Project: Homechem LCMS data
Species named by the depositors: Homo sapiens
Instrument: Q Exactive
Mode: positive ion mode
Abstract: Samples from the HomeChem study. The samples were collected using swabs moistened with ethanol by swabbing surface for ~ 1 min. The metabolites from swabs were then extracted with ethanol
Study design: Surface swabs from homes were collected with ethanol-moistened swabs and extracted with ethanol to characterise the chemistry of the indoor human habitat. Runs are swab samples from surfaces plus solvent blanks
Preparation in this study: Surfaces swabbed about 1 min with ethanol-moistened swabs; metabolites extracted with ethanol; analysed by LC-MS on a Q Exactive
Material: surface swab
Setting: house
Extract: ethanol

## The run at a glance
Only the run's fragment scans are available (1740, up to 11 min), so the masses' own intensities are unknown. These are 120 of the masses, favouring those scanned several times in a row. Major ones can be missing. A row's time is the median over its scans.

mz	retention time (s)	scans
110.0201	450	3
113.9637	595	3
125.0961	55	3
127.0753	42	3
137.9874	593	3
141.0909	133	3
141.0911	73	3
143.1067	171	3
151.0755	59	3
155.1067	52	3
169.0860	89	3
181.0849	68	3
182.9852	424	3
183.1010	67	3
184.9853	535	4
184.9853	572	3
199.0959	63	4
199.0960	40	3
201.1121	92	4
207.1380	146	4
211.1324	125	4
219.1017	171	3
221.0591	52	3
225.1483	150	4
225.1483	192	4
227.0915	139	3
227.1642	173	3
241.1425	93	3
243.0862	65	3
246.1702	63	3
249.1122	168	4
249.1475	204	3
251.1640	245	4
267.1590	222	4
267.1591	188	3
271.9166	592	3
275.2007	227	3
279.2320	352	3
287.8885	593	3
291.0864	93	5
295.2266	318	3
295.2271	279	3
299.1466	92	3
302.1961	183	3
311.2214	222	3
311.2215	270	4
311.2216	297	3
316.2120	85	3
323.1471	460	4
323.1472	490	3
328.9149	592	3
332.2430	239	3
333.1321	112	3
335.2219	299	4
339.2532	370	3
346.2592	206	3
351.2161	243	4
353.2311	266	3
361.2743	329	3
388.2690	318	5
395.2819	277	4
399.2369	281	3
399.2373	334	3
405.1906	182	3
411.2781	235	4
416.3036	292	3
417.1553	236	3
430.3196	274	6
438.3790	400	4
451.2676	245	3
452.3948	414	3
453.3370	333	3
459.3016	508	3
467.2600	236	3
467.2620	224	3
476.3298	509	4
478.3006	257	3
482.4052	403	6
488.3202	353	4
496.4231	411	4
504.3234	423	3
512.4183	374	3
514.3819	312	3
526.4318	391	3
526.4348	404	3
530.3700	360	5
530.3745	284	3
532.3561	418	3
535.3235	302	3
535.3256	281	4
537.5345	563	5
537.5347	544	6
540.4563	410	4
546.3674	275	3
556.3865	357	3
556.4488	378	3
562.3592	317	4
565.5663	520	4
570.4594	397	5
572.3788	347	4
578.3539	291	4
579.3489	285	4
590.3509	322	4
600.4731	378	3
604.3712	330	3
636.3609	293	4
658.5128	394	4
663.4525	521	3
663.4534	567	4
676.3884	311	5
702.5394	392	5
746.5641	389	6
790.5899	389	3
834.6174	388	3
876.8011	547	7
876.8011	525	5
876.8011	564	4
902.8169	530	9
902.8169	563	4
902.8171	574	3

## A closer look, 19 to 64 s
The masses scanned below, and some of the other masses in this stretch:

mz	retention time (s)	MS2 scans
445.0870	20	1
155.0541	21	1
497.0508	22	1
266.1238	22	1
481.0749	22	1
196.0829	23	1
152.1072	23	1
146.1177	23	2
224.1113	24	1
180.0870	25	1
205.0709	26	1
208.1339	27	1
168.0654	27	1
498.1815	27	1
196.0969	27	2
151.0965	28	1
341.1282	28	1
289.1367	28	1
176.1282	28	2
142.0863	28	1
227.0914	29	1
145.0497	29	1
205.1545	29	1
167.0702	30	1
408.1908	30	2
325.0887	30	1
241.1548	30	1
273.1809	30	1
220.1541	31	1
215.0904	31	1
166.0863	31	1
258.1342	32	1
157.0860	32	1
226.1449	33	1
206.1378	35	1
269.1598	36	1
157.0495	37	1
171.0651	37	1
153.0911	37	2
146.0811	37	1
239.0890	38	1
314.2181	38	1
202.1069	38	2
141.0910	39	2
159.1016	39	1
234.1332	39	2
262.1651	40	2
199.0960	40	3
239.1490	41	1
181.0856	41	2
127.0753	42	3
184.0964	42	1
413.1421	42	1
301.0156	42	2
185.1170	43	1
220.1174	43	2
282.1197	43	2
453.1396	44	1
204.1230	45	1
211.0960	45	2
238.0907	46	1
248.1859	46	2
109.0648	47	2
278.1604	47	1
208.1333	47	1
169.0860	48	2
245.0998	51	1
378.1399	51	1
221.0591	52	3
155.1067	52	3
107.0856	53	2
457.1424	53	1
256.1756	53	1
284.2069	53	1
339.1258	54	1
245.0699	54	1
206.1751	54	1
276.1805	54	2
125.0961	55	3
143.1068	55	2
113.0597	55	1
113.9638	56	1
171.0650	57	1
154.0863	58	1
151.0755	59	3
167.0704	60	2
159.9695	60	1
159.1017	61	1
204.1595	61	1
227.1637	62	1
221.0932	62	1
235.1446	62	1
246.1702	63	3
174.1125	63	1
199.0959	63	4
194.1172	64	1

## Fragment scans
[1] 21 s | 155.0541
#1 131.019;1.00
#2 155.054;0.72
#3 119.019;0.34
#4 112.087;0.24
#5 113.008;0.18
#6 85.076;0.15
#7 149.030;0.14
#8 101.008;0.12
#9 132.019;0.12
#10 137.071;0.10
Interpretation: Ion formula probably C3H8N4NaO2+.

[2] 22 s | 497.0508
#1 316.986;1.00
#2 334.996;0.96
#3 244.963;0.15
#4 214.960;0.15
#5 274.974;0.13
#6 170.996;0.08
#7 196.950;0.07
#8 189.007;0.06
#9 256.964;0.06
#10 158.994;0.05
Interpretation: Likely iron adduct ion: FeC18H21N2O11+.

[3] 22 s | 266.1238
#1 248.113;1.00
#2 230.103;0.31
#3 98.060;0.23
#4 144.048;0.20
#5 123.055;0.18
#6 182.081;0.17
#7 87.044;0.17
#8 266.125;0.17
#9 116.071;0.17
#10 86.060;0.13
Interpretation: Ion C10H20NO7+, likely [M+H]+ of C10H19NO7; structure open.
Candidates for C10H19NO7 [M+H]+, with the chance of each:
  1-[(3-carboxypropyl)amino]-1-deoxy-fructofuranose, O=C(O)CCCNCC1(O)OC(CO)C(O)C1O 0.30
  O=C(O)CCCNCC1(O)OCC(O)C(O)C1O 0.09
  O=C(O)CCCNC1C(O)OC(CO)C(O)C1O 0.06
  O=C(O)CCCNCC(=O)C(O)C(O)C(O)CO 0.04
  O=C(O)CCCNCC1OC(O)(CO)C(O)C1O 0.03
  none of these 0.48
Fragment ions:
  86.060 C4H8NO+
  87.044 C4H7O2+
  98.060 C5H8NO+
  116.071 C5H10NO2+
  182.081 C9H12NO3+
  230.103 C10H16NO5+ loss of 2 H2O
  248.113 C10H18NO6+ loss of H2O
  266.125 C10H20NO7+ (precursor)

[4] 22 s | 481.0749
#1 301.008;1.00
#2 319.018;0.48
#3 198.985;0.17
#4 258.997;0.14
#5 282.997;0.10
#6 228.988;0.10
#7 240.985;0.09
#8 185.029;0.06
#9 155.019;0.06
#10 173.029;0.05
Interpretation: Ranked ion formulas (unconfirmed): C14H24N2NaO11P2+ 0.18. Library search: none.

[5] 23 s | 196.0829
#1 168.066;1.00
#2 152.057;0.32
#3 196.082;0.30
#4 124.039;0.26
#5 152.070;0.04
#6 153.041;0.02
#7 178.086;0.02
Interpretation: Composition C7H10N5O2+; not identified further. A better scan would help confirm this.

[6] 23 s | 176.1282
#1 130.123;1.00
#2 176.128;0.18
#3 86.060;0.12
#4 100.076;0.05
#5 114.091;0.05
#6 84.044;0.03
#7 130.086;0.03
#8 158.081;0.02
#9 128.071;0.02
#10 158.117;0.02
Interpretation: Ion C8H18NO3+, likely [M+H]+ of C8H17NO3; structure open.
Candidates for C8H17NO3 [M+H]+, with the chance of each:
  2-(2-hydroxyethylamino)-4-methylpentanoic acid, CC(C)CC(NCCO)C(=O)O 0.10
  2-(1-hydroxypropan-2-ylamino)-3-methylbutanoic acid, CC(CO)NC(C(=O)O)C(C)C 0.10
  none of these 0.80
Fragment ions:
  86.060 C4H8NO+ loss of C4H10O2
  100.076 C5H10NO+ loss of C3H8O2
  114.091 C6H12NO+ loss of C2H6O2
  130.123 C7H16NO+ loss of CH2O2
  176.128 C8H18NO3+ (precursor)

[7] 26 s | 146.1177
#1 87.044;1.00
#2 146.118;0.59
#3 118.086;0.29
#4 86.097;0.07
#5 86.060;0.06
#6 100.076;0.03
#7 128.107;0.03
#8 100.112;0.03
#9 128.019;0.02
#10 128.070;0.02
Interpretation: Composition C7H16NO2+; not identified further.
Fragment ions:
  86.060 C4H8NO+ loss of C3H8O
  86.097 C5H12N+ loss of C2H4O2
  87.044 C4H7O2+ loss of C3H9N
  118.086 C5H12NO2+ loss of C2H4
  146.118 C7H16NO2+ (precursor)

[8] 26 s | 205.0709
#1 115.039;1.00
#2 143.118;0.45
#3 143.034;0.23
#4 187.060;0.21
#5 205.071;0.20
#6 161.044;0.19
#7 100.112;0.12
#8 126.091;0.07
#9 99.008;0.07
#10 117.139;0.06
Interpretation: Composition C8H13O6+; not identified further.
Candidates, with the chance of each:
  bis(2-hydroxyethyl) 2-hydroxybutanedioate, O=C(CC(O)C(=O)OCCO)OCCO as [M+H-H2O]+ 0.07
  bis(2-hydroxyethyl) 2-methylidenepropanedioate, C=C(C(=O)OCCO)C(=O)OCCO as [M+H]+ 0.04
  bis(2-hydroxyethyl) (E)-but-2-enedioate, O=C(C=CC(=O)OCCO)OCCO as [M+H]+ 0.04
  none of these 0.85
Fragment ions:
  99.008 C4H3O3+
  115.039 C5H7O3+ loss of C3H6O3
  143.034 C6H7O4+ loss of C2H6O2
  161.044 C6H9O5+ loss of C2H4O
  187.060 C8H11O5+ loss of H2O
  205.071 C8H13O6+ (precursor)

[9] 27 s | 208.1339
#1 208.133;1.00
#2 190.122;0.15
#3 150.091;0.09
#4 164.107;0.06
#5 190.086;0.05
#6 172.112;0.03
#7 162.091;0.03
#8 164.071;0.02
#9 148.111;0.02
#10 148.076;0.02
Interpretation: Composition C12H18NO2+; not identified further.
Fragment ions:
  148.076 C9H10NO+ loss of C3H8O
  148.111 C10H14N+ loss of C2H4O2
  150.091 C9H12NO+ loss of C3H6O
  162.091 C10H12NO+ loss of C2H6O
  164.071 C9H10NO2+ loss of C3H8
  164.107 C10H14NO+ loss of C2H4O
  172.112 C12H14N+ loss of 2 H2O
  190.122 C12H16NO+ loss of H2O
  208.133 C12H18NO2+ (precursor)

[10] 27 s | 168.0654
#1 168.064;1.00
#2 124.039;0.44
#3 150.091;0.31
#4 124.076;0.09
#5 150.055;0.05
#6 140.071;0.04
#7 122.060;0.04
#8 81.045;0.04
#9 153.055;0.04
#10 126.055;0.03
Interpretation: Composition C8H10NO3+; not identified further. Possibly formed in the source.
Fragment ions:
  122.060 C7H8NO+ loss of CH2O2
  124.039 C6H6NO2+ loss of C2H4O
  124.076 C7H10NO+ loss of CO2
  126.055 C6H8NO2+ loss of C2H2O
  140.071 C7H10NO2+ loss of CO
  150.055 C8H8NO2+ loss of H2O
  168.064 C8H10NO3+ (precursor)

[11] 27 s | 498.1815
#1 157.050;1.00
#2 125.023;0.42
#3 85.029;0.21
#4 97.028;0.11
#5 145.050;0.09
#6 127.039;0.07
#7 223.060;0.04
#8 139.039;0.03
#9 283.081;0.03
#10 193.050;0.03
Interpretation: Level 3: related to the [M+NH4]+ ion of Orcinol gentiobioside, Cc1cc(O)cc(OC2OC(COC3OC(CO)C(O)C(O)C3O)C(O)C(O)C2O)c1, with +O2 (+31.9898 Da). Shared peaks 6, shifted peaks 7. Likely C19H28O14, observed as [M+NH4]+. The link is tentative.
Fragment ions:
  85.029 C4H5O2+
  97.028 C5H5O2+
  127.039 C6H7O3+
  139.039 C7H7O3+
  145.050 C6H9O4+
  157.050 C7H9O4+
  223.060 C11H11O5+

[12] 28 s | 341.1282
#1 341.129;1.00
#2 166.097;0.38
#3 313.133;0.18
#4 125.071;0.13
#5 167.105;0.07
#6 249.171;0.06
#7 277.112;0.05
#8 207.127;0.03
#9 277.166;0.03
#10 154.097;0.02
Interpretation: Losses from the precursor: CO to 313.133, CH2O2 + H2O to 277.112. Low-mass fragments fit 166.097 C8H12N3O+, 154.097 C7H12N3O+, 125.071 C6H9N2O+. Ranked ion formulas (unconfirmed): C14H21N4O4S+ 0.34. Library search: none.

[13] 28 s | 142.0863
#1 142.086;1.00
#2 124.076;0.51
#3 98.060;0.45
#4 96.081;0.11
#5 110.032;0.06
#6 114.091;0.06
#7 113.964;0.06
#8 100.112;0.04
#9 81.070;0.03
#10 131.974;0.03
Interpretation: Composition C7H12NO2+; not identified further.
Fragment ions:
  81.070 C6H9+ loss of CH3NO2
  96.081 C6H10N+ loss of CH2O2
  98.060 C5H8NO+ loss of C2H4O
  114.091 C6H12NO+ loss of CO
  124.076 C7H10NO+ loss of H2O
  142.086 C7H12NO2+ (precursor)

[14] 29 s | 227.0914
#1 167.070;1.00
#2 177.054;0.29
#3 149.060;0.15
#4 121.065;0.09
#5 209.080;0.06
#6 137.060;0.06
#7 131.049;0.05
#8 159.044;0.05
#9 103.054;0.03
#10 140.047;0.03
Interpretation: Ion C11H15O5+, likely [M+H]+ of C11H14O5; structure open.
Fragment ions:
  121.065 C8H9O+
  131.049 C9H7O+
  137.060 C8H9O2+ loss of C3H6O3
  149.060 C9H9O2+ loss of C2H6O3
  159.044 C10H7O2+
  167.070 C9H11O3+ loss of C2H4O2
  177.054 C10H9O3+

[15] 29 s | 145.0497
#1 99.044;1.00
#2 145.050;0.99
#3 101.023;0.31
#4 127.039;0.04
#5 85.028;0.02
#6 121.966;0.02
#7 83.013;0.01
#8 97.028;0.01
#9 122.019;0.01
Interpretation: Composition C6H9O4+; not identified further.
Fragment ions:
  99.044 C5H7O2+ loss of CH2O2
  101.023 C4H5O3+ loss of C2H4O
  145.050 C6H9O4+ (precursor)

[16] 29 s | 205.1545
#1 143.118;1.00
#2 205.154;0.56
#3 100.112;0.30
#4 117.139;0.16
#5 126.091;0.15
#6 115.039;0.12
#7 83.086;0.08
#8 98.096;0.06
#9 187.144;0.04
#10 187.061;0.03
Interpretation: Composition C9H21N2O3+; not identified further.
Fragment ions:
  83.086 C6H11+
  98.096 C6H12N+
  100.112 C6H14N+
  117.139 C6H17N2+ loss of C3H4O3
  126.091 C7H12NO+
  143.118 C7H15N2O+ loss of C2H6O2
  187.144 C9H19N2O2+ loss of H2O
  205.154 C9H21N2O3+ (precursor)

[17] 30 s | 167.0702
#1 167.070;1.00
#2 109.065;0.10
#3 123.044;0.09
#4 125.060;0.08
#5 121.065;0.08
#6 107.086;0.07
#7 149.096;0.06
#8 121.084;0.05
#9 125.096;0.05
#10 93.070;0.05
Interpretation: Composition C9H11O3+; not identified further.
Fragment ions:
  93.070 C7H9+ loss of C2H2O3
  109.065 C7H9O+ loss of C2H2O2
  121.065 C8H9O+ loss of CH2O2
  123.044 C7H7O2+ loss of C2H4O
  125.060 C7H9O2+ loss of C2H2O
  167.070 C9H11O3+ (precursor)

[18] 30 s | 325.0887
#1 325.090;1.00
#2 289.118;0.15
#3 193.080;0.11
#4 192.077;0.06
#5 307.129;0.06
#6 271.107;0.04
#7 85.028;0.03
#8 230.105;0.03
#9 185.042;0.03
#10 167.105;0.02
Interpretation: Low-mass fragments fit 85.028 C4H5O2+. Formula: undetermined. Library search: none.

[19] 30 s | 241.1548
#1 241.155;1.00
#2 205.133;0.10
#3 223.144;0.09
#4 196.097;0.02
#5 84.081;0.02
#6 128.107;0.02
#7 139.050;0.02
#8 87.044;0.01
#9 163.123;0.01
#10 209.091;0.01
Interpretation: Ion C12H21N2O3+, likely [M+H]+ of C12H20N2O3; structure open.
Candidates for C12H20N2O3 [M+H]+, with the chance of each:
  Neohydroxyaspergillic Acid, CC(C)Cc1ncc(C(O)C(C)C)n(O)c1=O 0.07
  CC(C)Cc1ncc(C(C)(O)C(C)O)[nH]c1=O (in silico) 0.04
  none of these 0.89
Fragment ions:
  84.081 C5H10N+
  87.044 C4H7O2+
  128.107 C7H14NO+
  139.050 C6H7N2O2+
  163.123 C10H15N2+ loss of C2H6O3
  196.097 C10H14NO3+ loss of C2H7N
  205.133 C12H17N2O+ loss of 2 H2O
  223.144 C12H19N2O2+ loss of H2O
  241.155 C12H21N2O3+ (precursor)

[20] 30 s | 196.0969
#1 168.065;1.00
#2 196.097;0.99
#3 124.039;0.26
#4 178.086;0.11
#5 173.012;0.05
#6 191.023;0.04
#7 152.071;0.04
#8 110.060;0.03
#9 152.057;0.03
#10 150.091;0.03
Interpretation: Composition C10H14NO3+; not identified further.
Fragment ions:
  124.039 C6H6NO2+ loss of C4H8O
  168.065 C8H10NO3+ loss of C2H4
  178.086 C10H12NO2+ loss of H2O
  196.097 C10H14NO3+ (precursor)

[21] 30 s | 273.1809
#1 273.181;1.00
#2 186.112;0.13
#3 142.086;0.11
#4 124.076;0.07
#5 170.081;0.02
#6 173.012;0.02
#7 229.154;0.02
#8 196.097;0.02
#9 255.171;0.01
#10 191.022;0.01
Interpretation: Composition C13H25N2O4+; not identified further.
Fragment ions:
  124.076 C7H10NO+
  142.086 C7H12NO2+
  170.081 C8H12NO3+
  186.112 C9H16NO3+ loss of C4H9NO
  196.097 C10H14NO3+
  229.154 C11H21N2O3+ loss of C2H4O
  255.171 C13H23N2O3+ loss of H2O
  273.181 C13H25N2O4+ (precursor)

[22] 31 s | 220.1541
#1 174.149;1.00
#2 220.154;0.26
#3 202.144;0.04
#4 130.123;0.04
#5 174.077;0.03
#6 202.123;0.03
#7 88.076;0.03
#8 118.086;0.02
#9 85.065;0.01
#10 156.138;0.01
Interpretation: Ion C10H22NO4+, likely [M+H]+ of C10H21NO4; structure open.
Candidates for C10H21NO4 [M+H]+, with the chance of each:
  CC(C)CC(C(=O)O)N(CCO)CCO (in silico) 0.14
  CCC(C)C(C(=O)O)N(CCO)CCO (in silico) 0.05
  none of these 0.81
Fragment ions:
  174.149 C9H20NO2+ loss of CH2O2
  220.154 C10H22NO4+ (precursor)

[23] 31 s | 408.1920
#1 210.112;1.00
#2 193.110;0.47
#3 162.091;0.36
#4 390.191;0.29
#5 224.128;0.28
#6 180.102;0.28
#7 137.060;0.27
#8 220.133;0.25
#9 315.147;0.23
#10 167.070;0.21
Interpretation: Ranked ion formulas (unconfirmed): C23H26N3O4+ 0.78. Top candidate: [M+H]+ of C23H25N3O4. Assuming C23H26N3O4+: peaks explained: 224.128 C12H18NO3+, 220.133 C13H18NO2+, 210.112 C11H16NO3+, 180.102 C10H14NO2+, 167.070 C9H11O3+, 162.091 C10H12NO+, 137.060 C8H9O2+. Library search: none.

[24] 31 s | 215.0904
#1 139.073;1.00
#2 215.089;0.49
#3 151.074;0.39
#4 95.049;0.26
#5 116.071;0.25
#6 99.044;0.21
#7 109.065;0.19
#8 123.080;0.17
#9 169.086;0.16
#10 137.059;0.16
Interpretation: Ion formula probably C10H15O5+. This ion alone may not settle the call.
Fragment ions:
  95.049 C6H7O+
  99.044 C5H7O2+
  109.065 C7H9O+
  137.059 C8H9O2+ loss of C2H6O3
  169.086 C9H13O3+ loss of CH2O2
  215.089 C10H15O5+ (precursor)

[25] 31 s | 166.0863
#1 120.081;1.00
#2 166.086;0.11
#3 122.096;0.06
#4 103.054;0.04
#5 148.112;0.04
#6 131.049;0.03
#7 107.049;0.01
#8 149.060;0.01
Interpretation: Phenylalanine, C9H11NO2, [M+H]+, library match (level 2). SMILES NC(Cc1ccccc1)C(=O)O.
Fragment ions:
  103.054 C8H7+ loss of CH5NO2
  107.049 C7H7O+ loss of C2H5NO
  120.081 C8H10N+ loss of CH2O2
  131.049 C9H7O+ loss of H2O + NH3
  149.060 C9H9O2+ loss of NH3
  166.086 C9H12NO2+ (precursor)

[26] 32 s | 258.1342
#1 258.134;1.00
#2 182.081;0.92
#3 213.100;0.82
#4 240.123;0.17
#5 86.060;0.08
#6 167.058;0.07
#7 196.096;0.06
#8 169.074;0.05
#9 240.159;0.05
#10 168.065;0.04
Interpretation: Ion C12H20NO5+, likely [M+H]+ of C12H19NO5; structure open.
Fragment ions:
  86.060 C4H8NO+
  168.065 C8H10NO3+ loss of C4H10O2
  182.081 C9H12NO3+ loss of C3H8O2
  196.096 C10H14NO3+ loss of C2H6O2
  213.100 C10H15NO4+•
  240.123 C12H18NO4+ loss of H2O
  258.134 C12H20NO5+ (precursor)

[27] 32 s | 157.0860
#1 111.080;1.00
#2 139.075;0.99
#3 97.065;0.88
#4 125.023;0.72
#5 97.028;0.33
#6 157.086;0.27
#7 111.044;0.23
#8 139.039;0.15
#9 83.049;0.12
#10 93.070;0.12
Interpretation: Composition C8H13O3+; not identified further.
Fragment ions:
  83.049 C5H7O+ loss of C3H6O2
  93.070 C7H9+ loss of CH2O2 + H2O
  97.028 C5H5O2+ loss of C3H8O
  97.065 C6H9O+ loss of C2H4O2
  111.044 C6H7O2+ loss of C2H6O
  111.080 C7H11O+ loss of CH2O2
  139.075 C8H11O2+ loss of H2O
  157.086 C8H13O3+ (precursor)

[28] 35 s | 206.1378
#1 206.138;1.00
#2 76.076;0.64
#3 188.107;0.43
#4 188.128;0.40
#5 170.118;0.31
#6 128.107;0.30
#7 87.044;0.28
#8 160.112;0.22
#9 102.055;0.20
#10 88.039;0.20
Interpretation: [M+H]+ of C9H19NO4; best candidate, uncertain: Dexpanthenol, CC(C)(CO)C(O)C(=O)NCCCO.
Candidates for C9H19NO4 [M+H]+, with the chance of each:
  Dexpanthenol, CC(C)(CO)C(O)C(=O)NCCCO 0.70
  none of these 0.30
Fragment ions:
  76.076 C3H10NO+
  87.044 C4H7O2+
  88.039 C3H6NO2+
  102.055 C4H8NO2+
  128.107 C7H14NO+ loss of C2H6O3
  170.118 C9H16NO2+ loss of 2 H2O
  188.128 C9H18NO3+ loss of H2O
  206.138 C9H20NO4+ (precursor)

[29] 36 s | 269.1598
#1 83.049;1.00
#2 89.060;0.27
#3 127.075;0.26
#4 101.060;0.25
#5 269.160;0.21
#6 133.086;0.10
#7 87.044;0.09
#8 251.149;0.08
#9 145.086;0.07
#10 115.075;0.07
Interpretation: Ion C11H25O7+, likely [M+H]+ of C11H24O7; structure open.
Candidates for C11H24O7 [M+H]+, with the chance of each:
  OCCOCCOCCOCC(CO)(CO)CO 0.14
  OCCOCC(CO)(COCCO)COCCO 0.03
  OCCOCCC(O)C(O)(CO)CCOCCO 0.03
  none of these 0.80
Fragment ions:
  83.049 C5H7O+
  87.044 C4H7O2+
  89.060 C4H9O2+
  101.060 C5H9O2+
  115.075 C6H11O2+
  127.075 C7H11O2+
  133.086 C6H13O3+
  145.086 C7H13O3+
  251.149 C11H23O6+ loss of H2O
  269.160 C11H25O7+ (precursor)

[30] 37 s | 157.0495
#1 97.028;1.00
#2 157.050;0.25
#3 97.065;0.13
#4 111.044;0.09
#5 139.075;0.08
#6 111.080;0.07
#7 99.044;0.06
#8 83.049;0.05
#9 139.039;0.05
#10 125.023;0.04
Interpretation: Ion C7H9O4+, likely [M+H]+ of C7H8O4; structure open.
Fragment ions:
  83.049 C5H7O+ loss of C2H2O3
  97.028 C5H5O2+ loss of C2H4O2
  99.044 C5H7O2+ loss of C2H2O2
  111.044 C6H7O2+ loss of CH2O2
  139.039 C7H7O3+ loss of H2O
  157.050 C7H9O4+ (precursor)

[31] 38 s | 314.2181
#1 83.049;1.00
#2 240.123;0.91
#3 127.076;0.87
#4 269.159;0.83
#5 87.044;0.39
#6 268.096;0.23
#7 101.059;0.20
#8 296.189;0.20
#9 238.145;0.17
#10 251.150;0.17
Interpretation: Ion formula probably C13H32NO7+.
Fragment ions:
  83.049 C5H7O+
  87.044 C4H7O2+
  101.059 C5H9O2+
  127.076 C7H11O2+
  251.150 C11H23O6+
  269.159 C11H25O7+ loss of C2H7N

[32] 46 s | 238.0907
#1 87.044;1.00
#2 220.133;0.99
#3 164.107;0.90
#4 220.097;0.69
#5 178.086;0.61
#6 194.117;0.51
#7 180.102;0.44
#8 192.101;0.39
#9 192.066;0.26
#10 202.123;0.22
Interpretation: Low-mass fragments fit 164.107 C10H14NO+, 87.044 C4H7O2+. Formula: undetermined. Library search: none.

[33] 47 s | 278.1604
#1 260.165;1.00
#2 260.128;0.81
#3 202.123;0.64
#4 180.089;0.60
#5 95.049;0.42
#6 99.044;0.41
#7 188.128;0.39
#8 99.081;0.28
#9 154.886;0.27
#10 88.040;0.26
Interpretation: Ion formula probably C12H24NO6+. This ion alone may not settle the call.

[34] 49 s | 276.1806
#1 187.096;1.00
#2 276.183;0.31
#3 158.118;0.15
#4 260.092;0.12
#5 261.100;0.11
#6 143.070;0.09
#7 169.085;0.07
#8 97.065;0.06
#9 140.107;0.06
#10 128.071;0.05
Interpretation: Composition C13H26NO5+; not identified further. A better scan would help confirm this.
Fragment ions:
  97.065 C6H9O+
  128.071 C6H10NO2+
  140.107 C8H14NO+
  143.070 C7H11O3+
  158.118 C8H16NO2+
  187.096 C9H15O4+ loss of C4H11NO
  276.183 C13H26NO5+ (precursor)

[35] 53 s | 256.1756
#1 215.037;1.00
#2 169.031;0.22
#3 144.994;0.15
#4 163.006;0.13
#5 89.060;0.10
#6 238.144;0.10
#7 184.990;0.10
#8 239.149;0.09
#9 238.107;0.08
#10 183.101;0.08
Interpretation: Composition C10H26NO6+; not identified further. A better scan would help confirm this. Much of the strong signal is not assigned to this ion.

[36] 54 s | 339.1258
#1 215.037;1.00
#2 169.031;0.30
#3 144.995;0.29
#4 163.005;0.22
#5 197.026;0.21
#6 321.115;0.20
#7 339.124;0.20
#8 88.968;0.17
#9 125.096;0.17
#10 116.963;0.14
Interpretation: Likely iron adduct ion: FeC16H27O4+.

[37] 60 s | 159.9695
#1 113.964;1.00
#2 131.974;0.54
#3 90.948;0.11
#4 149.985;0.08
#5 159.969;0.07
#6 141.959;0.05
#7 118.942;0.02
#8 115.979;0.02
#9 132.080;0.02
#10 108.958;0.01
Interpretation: Reads as inorganic or metal-containing ion.

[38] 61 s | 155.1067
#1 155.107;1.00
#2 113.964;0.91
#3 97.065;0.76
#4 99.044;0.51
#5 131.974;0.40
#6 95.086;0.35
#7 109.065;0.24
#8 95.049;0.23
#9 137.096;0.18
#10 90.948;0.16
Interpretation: Ion C9H15O2+, likely [M+H]+ of C9H14O2; structure open.
Fragment ions:
  95.049 C6H7O+ loss of C3H8O
  95.086 C7H11+ loss of C2H4O2
  97.065 C6H9O+ loss of C3H6O
  99.044 C5H7O2+ loss of C4H8
  109.065 C7H9O+ loss of C2H6O
  137.096 C9H13O+ loss of H2O
  155.107 C9H15O2+ (precursor)

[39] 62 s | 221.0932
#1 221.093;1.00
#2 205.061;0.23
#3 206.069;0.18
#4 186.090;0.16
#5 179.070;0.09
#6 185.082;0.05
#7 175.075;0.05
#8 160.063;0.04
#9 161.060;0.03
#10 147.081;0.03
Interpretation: Formula: undetermined. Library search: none.

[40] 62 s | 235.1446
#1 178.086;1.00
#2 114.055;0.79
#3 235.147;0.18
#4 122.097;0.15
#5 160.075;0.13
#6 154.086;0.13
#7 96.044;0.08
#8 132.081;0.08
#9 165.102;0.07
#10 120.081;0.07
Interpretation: Ion formula probably C13H19N2O2+.
Fragment ions:
  96.044 C5H6NO+
  114.055 C5H8NO2+
  120.081 C8H10N+
  122.097 C8H12N+
  132.081 C9H10N+
  154.086 C8H12NO2+ loss of C5H7N
  160.075 C10H10NO+ loss of C3H9NO
  165.102 C9H13N2O+ loss of C4H6O
  178.086 C10H12NO2+ loss of C3H7N

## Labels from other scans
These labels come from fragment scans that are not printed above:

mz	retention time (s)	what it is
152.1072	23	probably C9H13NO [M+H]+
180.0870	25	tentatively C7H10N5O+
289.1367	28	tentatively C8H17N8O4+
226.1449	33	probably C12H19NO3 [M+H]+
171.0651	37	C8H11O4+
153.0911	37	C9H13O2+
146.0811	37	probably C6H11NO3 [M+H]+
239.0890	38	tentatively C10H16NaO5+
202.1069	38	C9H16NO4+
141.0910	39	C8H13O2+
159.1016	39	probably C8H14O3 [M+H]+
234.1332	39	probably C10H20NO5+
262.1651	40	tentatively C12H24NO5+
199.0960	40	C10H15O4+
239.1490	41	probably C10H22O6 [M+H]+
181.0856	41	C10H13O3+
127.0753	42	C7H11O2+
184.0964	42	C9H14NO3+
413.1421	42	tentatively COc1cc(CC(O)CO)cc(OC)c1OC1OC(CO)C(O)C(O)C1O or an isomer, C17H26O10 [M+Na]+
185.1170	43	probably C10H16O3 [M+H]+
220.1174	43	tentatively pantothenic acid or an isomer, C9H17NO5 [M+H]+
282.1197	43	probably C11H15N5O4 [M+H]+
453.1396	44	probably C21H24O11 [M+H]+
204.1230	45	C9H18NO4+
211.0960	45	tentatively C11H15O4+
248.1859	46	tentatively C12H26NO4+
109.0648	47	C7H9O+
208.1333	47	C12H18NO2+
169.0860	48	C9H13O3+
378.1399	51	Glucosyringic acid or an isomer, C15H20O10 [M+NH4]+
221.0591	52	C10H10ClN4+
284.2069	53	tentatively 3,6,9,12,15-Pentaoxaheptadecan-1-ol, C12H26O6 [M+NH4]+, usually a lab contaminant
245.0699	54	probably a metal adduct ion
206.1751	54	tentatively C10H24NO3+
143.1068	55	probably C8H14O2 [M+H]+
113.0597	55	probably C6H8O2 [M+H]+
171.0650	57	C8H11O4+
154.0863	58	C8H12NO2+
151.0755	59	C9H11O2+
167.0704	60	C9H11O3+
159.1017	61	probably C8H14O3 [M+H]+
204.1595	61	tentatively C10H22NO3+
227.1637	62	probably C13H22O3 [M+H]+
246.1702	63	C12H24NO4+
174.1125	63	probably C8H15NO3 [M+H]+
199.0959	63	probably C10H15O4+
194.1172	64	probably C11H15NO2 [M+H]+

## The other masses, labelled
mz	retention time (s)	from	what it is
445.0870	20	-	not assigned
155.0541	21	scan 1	tentatively C3H8N4NaO2+
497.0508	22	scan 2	probably an iron adduct ion
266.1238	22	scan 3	probably C10H19NO7 [M+H]+
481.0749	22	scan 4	not assigned
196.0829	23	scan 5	probably C7H10N5O2+
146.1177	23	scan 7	C7H16NO2+
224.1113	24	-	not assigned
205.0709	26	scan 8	C8H13O6+
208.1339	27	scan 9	C12H18NO2+
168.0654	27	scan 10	C8H10NO3+
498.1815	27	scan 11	probably C19H28O14 [M+NH4]+
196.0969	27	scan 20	C10H14NO3+
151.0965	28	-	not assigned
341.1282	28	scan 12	not assigned
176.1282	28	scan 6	probably C8H17NO3 [M+H]+
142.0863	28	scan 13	C7H12NO2+
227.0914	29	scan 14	probably C11H14O5 [M+H]+
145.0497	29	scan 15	C6H9O4+
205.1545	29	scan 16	C9H21N2O3+
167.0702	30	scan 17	C9H11O3+
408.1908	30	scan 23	not assigned
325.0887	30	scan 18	not assigned
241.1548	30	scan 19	probably C12H20N2O3 [M+H]+
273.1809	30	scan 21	C13H25N2O4+
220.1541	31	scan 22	probably C10H21NO4 [M+H]+
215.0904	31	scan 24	tentatively C10H15O5+
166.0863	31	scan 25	putatively Phenylalanine, C9H11NO2 [M+H]+
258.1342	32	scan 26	probably C12H19NO5 [M+H]+
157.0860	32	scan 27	C8H13O3+
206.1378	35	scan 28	tentatively Dexpanthenol, C9H19NO4 [M+H]+
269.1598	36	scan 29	probably C11H24O7 [M+H]+
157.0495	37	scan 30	probably C7H8O4 [M+H]+
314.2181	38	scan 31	tentatively C13H32NO7+
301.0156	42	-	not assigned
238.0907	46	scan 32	not assigned
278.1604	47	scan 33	tentatively C12H24NO6+
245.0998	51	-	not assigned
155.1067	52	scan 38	probably C9H14O2 [M+H]+
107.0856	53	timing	probably [M+H-2H2O]+ of the molecule that gives 143.1068 (C8H14O2)
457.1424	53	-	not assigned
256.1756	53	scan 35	probably C10H26NO6+ (the spectrum may be mixed)
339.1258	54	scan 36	probably an iron adduct ion
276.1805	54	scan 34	probably C13H26NO5+
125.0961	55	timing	probably [M+H-H2O]+ of the molecule that gives 143.1068 (C8H14O2)
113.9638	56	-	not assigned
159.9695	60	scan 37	probably an inorganic or metal-containing ion
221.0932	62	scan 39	not assigned
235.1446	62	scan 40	tentatively C13H19N2O2+

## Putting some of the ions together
- At 55 s, 3 masses probably come from one molecule, C8H14O2: 143.1068 [M+H]+, 125.0961 [M+H-H2O]+ and 107.0856 [M+H-2H2O]+.